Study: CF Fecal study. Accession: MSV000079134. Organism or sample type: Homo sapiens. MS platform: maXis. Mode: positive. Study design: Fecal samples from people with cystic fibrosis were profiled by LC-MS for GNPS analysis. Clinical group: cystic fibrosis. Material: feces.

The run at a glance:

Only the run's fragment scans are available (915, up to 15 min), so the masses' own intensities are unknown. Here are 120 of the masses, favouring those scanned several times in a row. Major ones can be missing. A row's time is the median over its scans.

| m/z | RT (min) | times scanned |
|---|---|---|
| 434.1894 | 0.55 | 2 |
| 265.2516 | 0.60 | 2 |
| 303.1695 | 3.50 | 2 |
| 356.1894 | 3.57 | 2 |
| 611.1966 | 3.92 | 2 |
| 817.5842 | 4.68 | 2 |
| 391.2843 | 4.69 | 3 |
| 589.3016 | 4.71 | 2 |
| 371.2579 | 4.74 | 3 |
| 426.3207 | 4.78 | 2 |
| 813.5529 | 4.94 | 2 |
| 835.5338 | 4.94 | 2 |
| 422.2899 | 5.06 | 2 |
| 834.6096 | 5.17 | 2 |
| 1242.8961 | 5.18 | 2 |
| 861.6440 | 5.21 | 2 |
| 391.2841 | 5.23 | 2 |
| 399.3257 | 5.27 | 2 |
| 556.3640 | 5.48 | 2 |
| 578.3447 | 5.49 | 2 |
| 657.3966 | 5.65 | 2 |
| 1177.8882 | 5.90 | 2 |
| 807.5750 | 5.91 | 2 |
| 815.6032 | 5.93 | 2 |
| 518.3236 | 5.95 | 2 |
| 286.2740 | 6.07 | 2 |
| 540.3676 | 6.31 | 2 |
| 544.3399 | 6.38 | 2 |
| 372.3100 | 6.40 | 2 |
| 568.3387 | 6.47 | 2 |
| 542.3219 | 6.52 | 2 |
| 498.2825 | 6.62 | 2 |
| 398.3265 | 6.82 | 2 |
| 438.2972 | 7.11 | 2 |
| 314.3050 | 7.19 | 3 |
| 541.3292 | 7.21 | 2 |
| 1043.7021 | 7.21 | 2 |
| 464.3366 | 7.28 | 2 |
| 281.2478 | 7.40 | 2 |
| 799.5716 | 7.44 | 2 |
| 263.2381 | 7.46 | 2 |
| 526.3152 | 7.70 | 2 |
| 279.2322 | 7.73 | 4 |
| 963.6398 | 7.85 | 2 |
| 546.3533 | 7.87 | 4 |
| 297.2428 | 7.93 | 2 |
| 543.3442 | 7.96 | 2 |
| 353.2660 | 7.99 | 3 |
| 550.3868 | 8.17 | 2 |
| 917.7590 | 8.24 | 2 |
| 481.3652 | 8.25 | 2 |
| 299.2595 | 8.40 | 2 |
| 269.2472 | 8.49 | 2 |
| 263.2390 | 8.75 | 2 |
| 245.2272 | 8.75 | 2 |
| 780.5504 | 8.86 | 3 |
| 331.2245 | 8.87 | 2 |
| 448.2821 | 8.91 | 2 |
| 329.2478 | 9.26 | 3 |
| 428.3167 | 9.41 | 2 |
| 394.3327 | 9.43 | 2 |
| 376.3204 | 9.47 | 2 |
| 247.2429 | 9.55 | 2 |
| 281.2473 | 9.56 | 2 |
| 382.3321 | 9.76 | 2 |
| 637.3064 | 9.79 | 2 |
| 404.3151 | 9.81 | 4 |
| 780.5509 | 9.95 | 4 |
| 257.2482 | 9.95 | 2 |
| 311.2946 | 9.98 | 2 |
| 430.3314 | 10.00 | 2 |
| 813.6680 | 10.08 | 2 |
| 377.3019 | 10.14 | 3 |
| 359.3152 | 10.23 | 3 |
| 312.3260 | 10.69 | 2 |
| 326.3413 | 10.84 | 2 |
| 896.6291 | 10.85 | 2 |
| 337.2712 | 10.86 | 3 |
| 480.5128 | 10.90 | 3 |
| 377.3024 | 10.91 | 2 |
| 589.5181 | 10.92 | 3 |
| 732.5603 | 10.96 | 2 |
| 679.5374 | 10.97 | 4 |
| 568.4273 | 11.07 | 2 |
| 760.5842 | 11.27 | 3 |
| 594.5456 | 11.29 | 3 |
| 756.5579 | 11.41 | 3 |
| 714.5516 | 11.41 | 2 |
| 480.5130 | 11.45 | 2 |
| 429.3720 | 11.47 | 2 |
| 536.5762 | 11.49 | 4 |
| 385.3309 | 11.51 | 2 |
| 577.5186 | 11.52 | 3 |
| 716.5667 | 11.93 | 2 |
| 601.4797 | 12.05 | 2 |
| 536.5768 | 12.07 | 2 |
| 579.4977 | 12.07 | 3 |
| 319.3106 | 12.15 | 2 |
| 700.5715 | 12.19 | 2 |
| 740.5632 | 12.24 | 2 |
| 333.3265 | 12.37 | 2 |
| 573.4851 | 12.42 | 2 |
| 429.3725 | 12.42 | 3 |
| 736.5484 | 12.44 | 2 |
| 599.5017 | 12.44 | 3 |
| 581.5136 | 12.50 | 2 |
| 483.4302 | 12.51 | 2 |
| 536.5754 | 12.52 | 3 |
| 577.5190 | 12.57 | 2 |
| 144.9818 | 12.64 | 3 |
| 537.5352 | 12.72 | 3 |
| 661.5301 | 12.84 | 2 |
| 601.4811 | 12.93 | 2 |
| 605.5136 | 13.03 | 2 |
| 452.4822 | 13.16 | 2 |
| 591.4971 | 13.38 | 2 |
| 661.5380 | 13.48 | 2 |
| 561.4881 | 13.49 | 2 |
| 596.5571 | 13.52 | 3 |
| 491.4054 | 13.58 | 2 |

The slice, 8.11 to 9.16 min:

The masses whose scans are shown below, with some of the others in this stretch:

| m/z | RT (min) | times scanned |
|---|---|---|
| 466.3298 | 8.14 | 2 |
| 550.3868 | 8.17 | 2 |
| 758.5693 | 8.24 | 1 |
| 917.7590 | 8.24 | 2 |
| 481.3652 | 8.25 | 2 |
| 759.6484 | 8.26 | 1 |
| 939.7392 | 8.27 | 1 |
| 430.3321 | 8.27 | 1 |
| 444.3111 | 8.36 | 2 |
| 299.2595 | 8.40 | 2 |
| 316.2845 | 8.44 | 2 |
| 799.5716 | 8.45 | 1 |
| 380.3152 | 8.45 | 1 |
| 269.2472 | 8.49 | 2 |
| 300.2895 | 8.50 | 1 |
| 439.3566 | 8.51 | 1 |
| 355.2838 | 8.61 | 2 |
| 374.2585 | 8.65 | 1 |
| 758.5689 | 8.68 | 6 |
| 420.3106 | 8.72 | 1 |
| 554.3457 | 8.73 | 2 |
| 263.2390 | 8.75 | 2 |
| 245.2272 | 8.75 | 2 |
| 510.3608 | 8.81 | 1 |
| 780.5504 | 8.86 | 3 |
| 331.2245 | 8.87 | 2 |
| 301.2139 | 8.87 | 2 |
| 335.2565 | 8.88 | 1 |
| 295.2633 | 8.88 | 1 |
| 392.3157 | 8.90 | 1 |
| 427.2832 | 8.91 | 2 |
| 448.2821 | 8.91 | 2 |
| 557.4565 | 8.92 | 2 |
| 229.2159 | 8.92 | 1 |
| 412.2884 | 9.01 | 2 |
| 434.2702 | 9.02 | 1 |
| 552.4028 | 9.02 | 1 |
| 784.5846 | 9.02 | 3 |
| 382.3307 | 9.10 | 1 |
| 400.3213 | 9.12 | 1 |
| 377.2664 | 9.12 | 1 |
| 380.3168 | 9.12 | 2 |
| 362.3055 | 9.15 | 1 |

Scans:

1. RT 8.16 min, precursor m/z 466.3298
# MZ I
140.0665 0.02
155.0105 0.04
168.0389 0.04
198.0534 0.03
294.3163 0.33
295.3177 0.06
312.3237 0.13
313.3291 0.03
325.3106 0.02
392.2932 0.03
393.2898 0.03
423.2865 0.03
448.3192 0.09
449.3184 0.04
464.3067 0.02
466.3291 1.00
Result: Likely formula C23H48NO6P ([M+H]+, ion C23H49NO6P+). (p = 0.95). Class: Glycerophospholipids.
Peaks: 155.0105 C3H8O5P+; 198.0534 C5H13NO5P+; 294.3163 C20H40N+; 325.3106 C21H41O2+; 392.2932 C20H43NO4P+ loss of C3H6O2; 423.2865 C21H44O6P+ loss of C2H5N; 448.3192 C23H47NO5P+ loss of H2O; 466.3291 precursor
Ranked candidates for C23H48NO6P [M+H]+: CCCCCCCCC=CCCCCCCCCNCCOP(=O)(O)OCC(O)CO (in silico): 0.09; other: 0.91

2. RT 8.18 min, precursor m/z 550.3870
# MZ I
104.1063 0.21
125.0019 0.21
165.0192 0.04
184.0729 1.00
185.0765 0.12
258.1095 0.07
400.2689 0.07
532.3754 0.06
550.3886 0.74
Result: Lipid: LPC 20:1 (C28H56NO7P, [M+H]+).
Peaks: 104.1063 C5H14NO+; 184.0729 C5H15NO4P+; 258.1095 C8H21NO6P+; 532.3754 C28H55NO6P+ loss of H2O; 550.3886 precursor

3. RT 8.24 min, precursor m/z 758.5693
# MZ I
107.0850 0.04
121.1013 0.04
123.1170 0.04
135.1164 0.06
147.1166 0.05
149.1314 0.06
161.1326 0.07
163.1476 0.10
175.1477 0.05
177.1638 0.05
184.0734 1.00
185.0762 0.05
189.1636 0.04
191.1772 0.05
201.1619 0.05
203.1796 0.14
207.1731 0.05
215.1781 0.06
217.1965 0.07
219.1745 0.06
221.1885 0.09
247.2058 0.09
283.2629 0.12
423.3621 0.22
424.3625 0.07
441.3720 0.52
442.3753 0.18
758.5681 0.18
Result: PC 34:2, C42H80NO8P, [M+H]+; phosphatidylcholine by its class-specific fragments.
Peaks: 121.1013 C9H13+; 123.1170 C9H15+; 135.1164 C10H15+; 147.1166 C11H15+; 149.1314 C11H17+; 161.1326 C12H17+; 163.1476 C12H19+; 175.1477 C13H19+; 177.1638 C13H21+; 184.0734 C5H15NO4P+; 189.1636 C14H21+; 203.1796 C15H23+; 207.1731 C14H23O+; 215.1781 C16H23+; 219.1745 C15H23O+; 221.1885 C15H25O+; 247.2058 C17H27O+; 283.2629 C18H35O2+; 758.5681 precursor

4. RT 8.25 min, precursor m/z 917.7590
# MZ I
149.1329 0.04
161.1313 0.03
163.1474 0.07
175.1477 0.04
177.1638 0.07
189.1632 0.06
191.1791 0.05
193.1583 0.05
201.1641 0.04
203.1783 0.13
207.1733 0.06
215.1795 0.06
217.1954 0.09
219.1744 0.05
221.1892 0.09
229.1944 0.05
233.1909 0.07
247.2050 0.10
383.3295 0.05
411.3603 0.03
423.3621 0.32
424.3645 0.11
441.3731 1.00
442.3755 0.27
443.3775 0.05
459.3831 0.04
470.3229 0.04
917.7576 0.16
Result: Composition C60H101O6+; not identified further. (p = 0.97). Class: Prenol lipids.
Peaks: 163.1474 C12H19+; 177.1638 C13H21+; 189.1632 C14H21+; 191.1791 C14H23+; 193.1583 C13H21O+; 201.1641 C15H21+; 203.1783 C15H23+; 207.1733 C14H23O+; 215.1795 C16H23+; 217.1954 C16H25+; 219.1744 C15H23O+; 221.1892 C15H25O+; 229.1944 C17H25+; 233.1909 C16H25O+; 247.2050 C17H27O+; 383.3295 C27H43O+; 423.3621 C30H47O+; 441.3731 C30H49O2+; 459.3831 C30H51O3+; 917.7576 precursor

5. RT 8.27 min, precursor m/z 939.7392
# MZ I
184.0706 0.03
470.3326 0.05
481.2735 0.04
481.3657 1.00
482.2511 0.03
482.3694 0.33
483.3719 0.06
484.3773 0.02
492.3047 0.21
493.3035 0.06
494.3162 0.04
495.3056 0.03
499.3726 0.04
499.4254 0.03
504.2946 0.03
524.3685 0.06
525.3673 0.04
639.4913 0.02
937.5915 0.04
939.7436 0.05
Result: Ion formula probably C60H100NaO6+. (p = 0.60).
Peaks: 499.3726 C30H52NaO4+; 939.7436 precursor

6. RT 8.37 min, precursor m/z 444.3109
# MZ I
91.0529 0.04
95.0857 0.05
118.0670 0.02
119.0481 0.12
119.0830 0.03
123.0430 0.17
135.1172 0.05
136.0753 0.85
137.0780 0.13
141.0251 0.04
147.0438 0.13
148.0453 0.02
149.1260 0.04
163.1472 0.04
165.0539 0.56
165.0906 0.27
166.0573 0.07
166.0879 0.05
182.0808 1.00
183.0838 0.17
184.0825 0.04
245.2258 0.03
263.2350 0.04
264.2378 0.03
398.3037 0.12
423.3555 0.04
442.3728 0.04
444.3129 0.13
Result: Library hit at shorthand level: FA 18:2 amide of tyrosine | C27H41NO4 | [M+H]+. The chain is known only by its carbons and double bonds. Belongs to N-acyl amide.
Peaks: 95.0857 C7H11+; 119.0481 C8H7O+; 123.0430 C7H7O2+; 136.0753 C8H10NO+; 147.0438 C9H7O2+; 165.0539 C9H9O3+; 182.0808 C9H12NO3+; 444.3129 precursor

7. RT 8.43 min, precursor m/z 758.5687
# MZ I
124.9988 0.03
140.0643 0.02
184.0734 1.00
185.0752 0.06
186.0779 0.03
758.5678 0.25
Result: [M+H]+ of PC 34:2, C42H80NO8P (rule-based lipid annotation). Only the total of carbons and double bonds is known.
Peaks: 184.0734 C5H15NO4P+; 758.5678 precursor

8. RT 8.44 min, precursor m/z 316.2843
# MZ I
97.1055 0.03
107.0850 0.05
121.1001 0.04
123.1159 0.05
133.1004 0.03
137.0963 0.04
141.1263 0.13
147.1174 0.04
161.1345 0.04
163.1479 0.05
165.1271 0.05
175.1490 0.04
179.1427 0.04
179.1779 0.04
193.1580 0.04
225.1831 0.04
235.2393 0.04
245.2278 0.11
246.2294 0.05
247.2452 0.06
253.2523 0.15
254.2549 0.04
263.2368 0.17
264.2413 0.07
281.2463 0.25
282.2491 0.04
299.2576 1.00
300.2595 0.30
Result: Likely formula C18H34O3 ([M+NH4]+, ion C18H38NO3+). (p = 0.94). Class: Fatty Acyls.
Peaks: 107.0850 C8H11+; 123.1159 C9H15+; 137.0963 C9H13O+; 141.1263 C9H17O+; 147.1174 C11H15+; 163.1479 C12H19+; 165.1271 C11H17O+; 253.2523 C17H33O+ loss of CH5NO2; 263.2368 C18H31O+ loss of 2 H2O + NH3; 281.2463 C18H33O2+ loss of H2O + NH3; 299.2576 C18H35O3+ loss of NH3
Ranked candidates for C18H34O3 [M+NH4]+: 10-Oxooctadecanoic acid, CCCCCCCCC(=O)CCCCCCCCC(=O)O: 0.28; FA 18:1+1O, CCCCCCCCC1OC1CCCCCCCC(=O)O: 0.05; other: 0.67

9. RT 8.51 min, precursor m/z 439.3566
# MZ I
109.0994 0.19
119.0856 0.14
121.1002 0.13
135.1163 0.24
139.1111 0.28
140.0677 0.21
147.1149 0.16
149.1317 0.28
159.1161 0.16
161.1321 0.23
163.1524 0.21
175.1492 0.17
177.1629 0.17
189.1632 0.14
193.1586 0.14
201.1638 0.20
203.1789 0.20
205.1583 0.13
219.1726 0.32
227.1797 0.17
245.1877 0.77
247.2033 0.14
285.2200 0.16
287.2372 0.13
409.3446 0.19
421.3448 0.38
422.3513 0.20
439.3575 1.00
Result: Composition C30H47O2+; not identified further. (p = 1.00).
Peaks: 119.0856 C9H11+; 121.1002 C9H13+; 135.1163 C10H15+; 139.1111 C9H15O+; 149.1317 C11H17+; 159.1161 C12H15+; 161.1321 C12H17+; 177.1629 C13H21+; 189.1632 C14H21+; 193.1586 C13H21O+; 201.1638 C15H21+; 203.1789 C15H23+; 205.1583 C14H21O+; 227.1797 C17H23+; 285.2200 C20H29O+; 287.2372 C20H31O+; 409.3446 C29H45O+ loss of CH2O; 421.3448 C30H45O+ loss of H2O; 422.3513 C30H46O+•; 439.3575 precursor

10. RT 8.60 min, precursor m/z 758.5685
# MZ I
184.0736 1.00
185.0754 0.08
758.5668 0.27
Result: Fragments are those of a phosphatidylcholine. Mass fits PC 34:2, C42H80NO8P, as [M+H]+. Only the total of carbons and double bonds is known.
Peaks: 184.0736 C5H15NO4P+; 758.5668 precursor

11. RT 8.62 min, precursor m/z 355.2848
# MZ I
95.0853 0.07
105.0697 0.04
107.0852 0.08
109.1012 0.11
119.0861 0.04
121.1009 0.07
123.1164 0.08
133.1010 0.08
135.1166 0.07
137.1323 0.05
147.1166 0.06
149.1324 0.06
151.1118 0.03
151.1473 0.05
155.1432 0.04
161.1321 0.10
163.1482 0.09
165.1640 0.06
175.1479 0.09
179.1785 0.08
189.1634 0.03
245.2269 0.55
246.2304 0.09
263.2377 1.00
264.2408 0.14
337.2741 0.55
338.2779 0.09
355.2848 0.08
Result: Likely formula C21H38O4 ([M+H]+, ion C21H39O4+). (p = 0.97). Class: Fatty Acyls.
Peaks: 95.0853 C7H11+; 107.0852 C8H11+; 109.1012 C8H13+; 121.1009 C9H13+; 123.1164 C9H15+; 133.1010 C10H13+; 135.1166 C10H15+; 137.1323 C10H17+; 147.1166 C11H15+; 149.1324 C11H17+; 151.1473 C11H19+; 155.1432 C10H19O+; 161.1321 C12H17+; 163.1482 C12H19+; 165.1640 C12H21+; 175.1479 C13H19+; 179.1785 C13H23+; 245.2269 C18H29+; 263.2377 C18H31O+ loss of C3H8O3; 337.2741 C21H37O3+ loss of H2O; 355.2848 precursor

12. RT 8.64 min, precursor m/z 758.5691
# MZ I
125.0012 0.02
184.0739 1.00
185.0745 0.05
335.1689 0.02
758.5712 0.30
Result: Fragments are those of a phosphatidylcholine. Mass fits PC 34:2, C42H80NO8P, as [M+H]+. Sum composition; the individual chains are not resolved.
Peaks: 184.0739 C5H15NO4P+; 758.5712 precursor

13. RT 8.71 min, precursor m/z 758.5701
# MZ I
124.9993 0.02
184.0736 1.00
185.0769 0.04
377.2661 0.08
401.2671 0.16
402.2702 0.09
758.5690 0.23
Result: phosphatidylcholine; PC 34:2; C42H80NO8P; [M+H]+.
Peaks: 184.0736 C5H15NO4P+; 377.2661 C23H37O4+; 758.5690 precursor

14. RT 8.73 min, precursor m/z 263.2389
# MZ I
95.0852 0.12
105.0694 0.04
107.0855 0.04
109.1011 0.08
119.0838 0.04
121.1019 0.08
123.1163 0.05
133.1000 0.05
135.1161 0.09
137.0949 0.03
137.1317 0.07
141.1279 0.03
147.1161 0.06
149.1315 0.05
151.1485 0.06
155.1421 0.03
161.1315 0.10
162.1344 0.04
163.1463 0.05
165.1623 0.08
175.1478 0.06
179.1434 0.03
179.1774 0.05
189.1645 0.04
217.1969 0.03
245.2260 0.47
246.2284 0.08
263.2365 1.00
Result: Composition C18H31O+; not identified further. (p = 1.00). Class: Fatty Acyls.
Peaks: 95.0852 C7H11+; 105.0694 C8H9+; 107.0855 C8H11+; 109.1011 C8H13+; 121.1019 C9H13+; 123.1163 C9H15+; 133.1000 C10H13+; 135.1161 C10H15+; 137.1317 C10H17+; 141.1279 C9H17O+; 147.1161 C11H15+; 149.1315 C11H17+; 151.1485 C11H19+; 155.1421 C10H19O+; 161.1315 C12H17+; 175.1478 C13H19+ loss of C5H12O; 179.1434 C12H19O+ loss of C6H12; 189.1645 C14H21+ loss of C4H10O; 245.2260 C18H29+ loss of H2O; 263.2365 precursor

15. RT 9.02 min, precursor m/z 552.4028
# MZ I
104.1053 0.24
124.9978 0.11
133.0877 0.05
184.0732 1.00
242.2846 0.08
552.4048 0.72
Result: Likely formula C28H58NO7P ([M+H]+, ion C28H59NO7P+). (p = 0.91). Class: Glycerophospholipids.
Peaks: 184.0732 C5H15NO4P+; 242.2846 C16H36N+; 552.4048 precursor

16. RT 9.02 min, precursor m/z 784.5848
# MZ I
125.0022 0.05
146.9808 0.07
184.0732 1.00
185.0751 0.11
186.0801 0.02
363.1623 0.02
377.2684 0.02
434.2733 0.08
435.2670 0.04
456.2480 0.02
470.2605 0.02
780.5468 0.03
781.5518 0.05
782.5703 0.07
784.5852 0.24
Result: Likely formula C44H82NO8P ([M+H]+, ion C44H83NO8P+). (p = 0.92). Class: Glycerophospholipids.
Peaks: 184.0732 C5H15NO4P+; 784.5852 precursor

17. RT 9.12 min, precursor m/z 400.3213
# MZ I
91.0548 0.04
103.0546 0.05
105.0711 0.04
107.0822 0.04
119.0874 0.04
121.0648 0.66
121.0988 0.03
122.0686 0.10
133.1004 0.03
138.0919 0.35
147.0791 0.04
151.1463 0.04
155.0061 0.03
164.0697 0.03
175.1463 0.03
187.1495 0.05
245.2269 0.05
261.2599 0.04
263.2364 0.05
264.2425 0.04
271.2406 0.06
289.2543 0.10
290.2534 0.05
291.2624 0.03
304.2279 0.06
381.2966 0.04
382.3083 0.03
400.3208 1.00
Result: Likely formula C26H41NO2 ([M+H]+, ion C26H42NO2+). (p = 0.85).
Peaks: 91.0548 C7H7+; 103.0546 C8H7+; 121.0648 C8H9O+; 133.1004 C10H13+; 138.0919 C8H12NO+; 164.0697 C9H10NO2+; 245.2269 C18H29+; 263.2364 C18H31O+; 271.2406 C20H31+; 304.2279 C19H30NO2+ loss of C7H12; 382.3083 C26H40NO+ loss of H2O; 400.3208 precursor

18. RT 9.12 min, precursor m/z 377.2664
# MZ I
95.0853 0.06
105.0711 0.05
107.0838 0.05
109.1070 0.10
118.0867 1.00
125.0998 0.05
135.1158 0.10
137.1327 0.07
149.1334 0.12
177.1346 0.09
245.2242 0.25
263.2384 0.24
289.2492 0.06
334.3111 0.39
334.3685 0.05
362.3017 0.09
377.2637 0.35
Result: Ion formula probably C21H38NaO4+. A better scan would help confirm this. Some main peaks are unassigned, so the spectrum may be mixed.

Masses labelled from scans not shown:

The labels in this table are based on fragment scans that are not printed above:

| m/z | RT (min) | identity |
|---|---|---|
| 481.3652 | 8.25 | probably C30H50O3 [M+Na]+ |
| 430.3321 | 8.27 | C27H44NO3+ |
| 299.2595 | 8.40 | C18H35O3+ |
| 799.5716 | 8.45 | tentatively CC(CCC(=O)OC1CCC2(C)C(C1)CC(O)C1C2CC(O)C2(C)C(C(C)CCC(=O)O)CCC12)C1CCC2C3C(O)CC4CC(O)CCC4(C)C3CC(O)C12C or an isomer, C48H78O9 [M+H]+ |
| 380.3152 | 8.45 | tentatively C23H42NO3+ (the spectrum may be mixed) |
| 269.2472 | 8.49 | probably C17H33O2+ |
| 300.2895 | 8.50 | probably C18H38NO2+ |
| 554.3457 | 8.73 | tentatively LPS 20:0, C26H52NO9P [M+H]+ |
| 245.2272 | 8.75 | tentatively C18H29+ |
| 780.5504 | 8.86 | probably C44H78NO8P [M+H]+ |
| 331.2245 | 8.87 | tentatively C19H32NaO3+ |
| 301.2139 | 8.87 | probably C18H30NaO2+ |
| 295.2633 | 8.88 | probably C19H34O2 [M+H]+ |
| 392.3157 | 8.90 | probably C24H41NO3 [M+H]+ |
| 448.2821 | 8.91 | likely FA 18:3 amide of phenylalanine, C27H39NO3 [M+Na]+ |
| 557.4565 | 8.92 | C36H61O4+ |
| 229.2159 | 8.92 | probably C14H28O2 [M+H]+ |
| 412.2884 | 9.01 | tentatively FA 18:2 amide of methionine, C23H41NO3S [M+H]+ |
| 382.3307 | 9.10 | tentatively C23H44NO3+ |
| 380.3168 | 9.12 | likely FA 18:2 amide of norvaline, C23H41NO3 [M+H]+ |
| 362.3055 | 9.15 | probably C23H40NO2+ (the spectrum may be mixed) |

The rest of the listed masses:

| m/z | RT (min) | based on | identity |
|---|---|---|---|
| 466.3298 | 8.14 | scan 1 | probably C23H48NO6P [M+H]+ |
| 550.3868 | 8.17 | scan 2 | LPC 20:1, C28H56NO7P [M+H]+ |
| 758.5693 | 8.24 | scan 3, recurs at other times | PC 34:2, C42H80NO8P [M+H]+ (perhaps background, or a peak's tail) |
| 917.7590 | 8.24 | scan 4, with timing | probably [2M+H]+ of the molecule that gives 481.3652 (C30H50O3) |
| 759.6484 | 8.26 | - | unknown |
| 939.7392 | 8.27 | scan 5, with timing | probably [2M+Na]+ of the molecule that gives 481.3652 (C30H50O3) |
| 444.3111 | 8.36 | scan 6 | putatively FA 18:2 amide of tyrosine, C27H41NO4 [M+H]+ |
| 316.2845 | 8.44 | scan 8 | probably C18H34O3 [M+NH4]+ |
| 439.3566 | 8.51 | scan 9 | C30H47O2+ |
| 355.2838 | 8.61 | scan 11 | probably C21H38O4 [M+H]+ |
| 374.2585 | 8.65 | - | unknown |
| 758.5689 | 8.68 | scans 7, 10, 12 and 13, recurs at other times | PC 34:2, C42H80NO8P [M+H]+ (perhaps background, or a peak's tail) |
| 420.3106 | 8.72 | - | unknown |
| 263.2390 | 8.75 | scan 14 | C18H31O+ |
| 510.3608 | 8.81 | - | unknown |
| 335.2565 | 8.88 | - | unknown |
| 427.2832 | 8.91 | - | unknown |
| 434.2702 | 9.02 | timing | probably [M+Na]+ of the molecule that gives 412.2884 (tentatively FA 18:2 amide of methionine) |
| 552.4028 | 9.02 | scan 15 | probably C28H58NO7P [M+H]+ |
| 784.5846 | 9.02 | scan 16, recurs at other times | probably C44H82NO8P [M+H]+ (perhaps background, or a peak's tail) |
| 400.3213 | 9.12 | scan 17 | probably C26H41NO2 [M+H]+ |
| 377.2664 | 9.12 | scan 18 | tentatively C21H38NaO4+ (the spectrum may be mixed) |

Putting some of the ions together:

- At 8.25 min, 3 masses probably come from one molecule, C30H50O3: 481.3652 [M+Na]+, 917.7590 [2M+H]+ and 939.7392 [2M+Na]+.
- At 9.01 min, 2 masses probably come from one molecule, tentatively FA 18:2 amide of methionine (C23H41NO3S): 412.2884 [M+H]+ and 434.2702 [M+Na]+.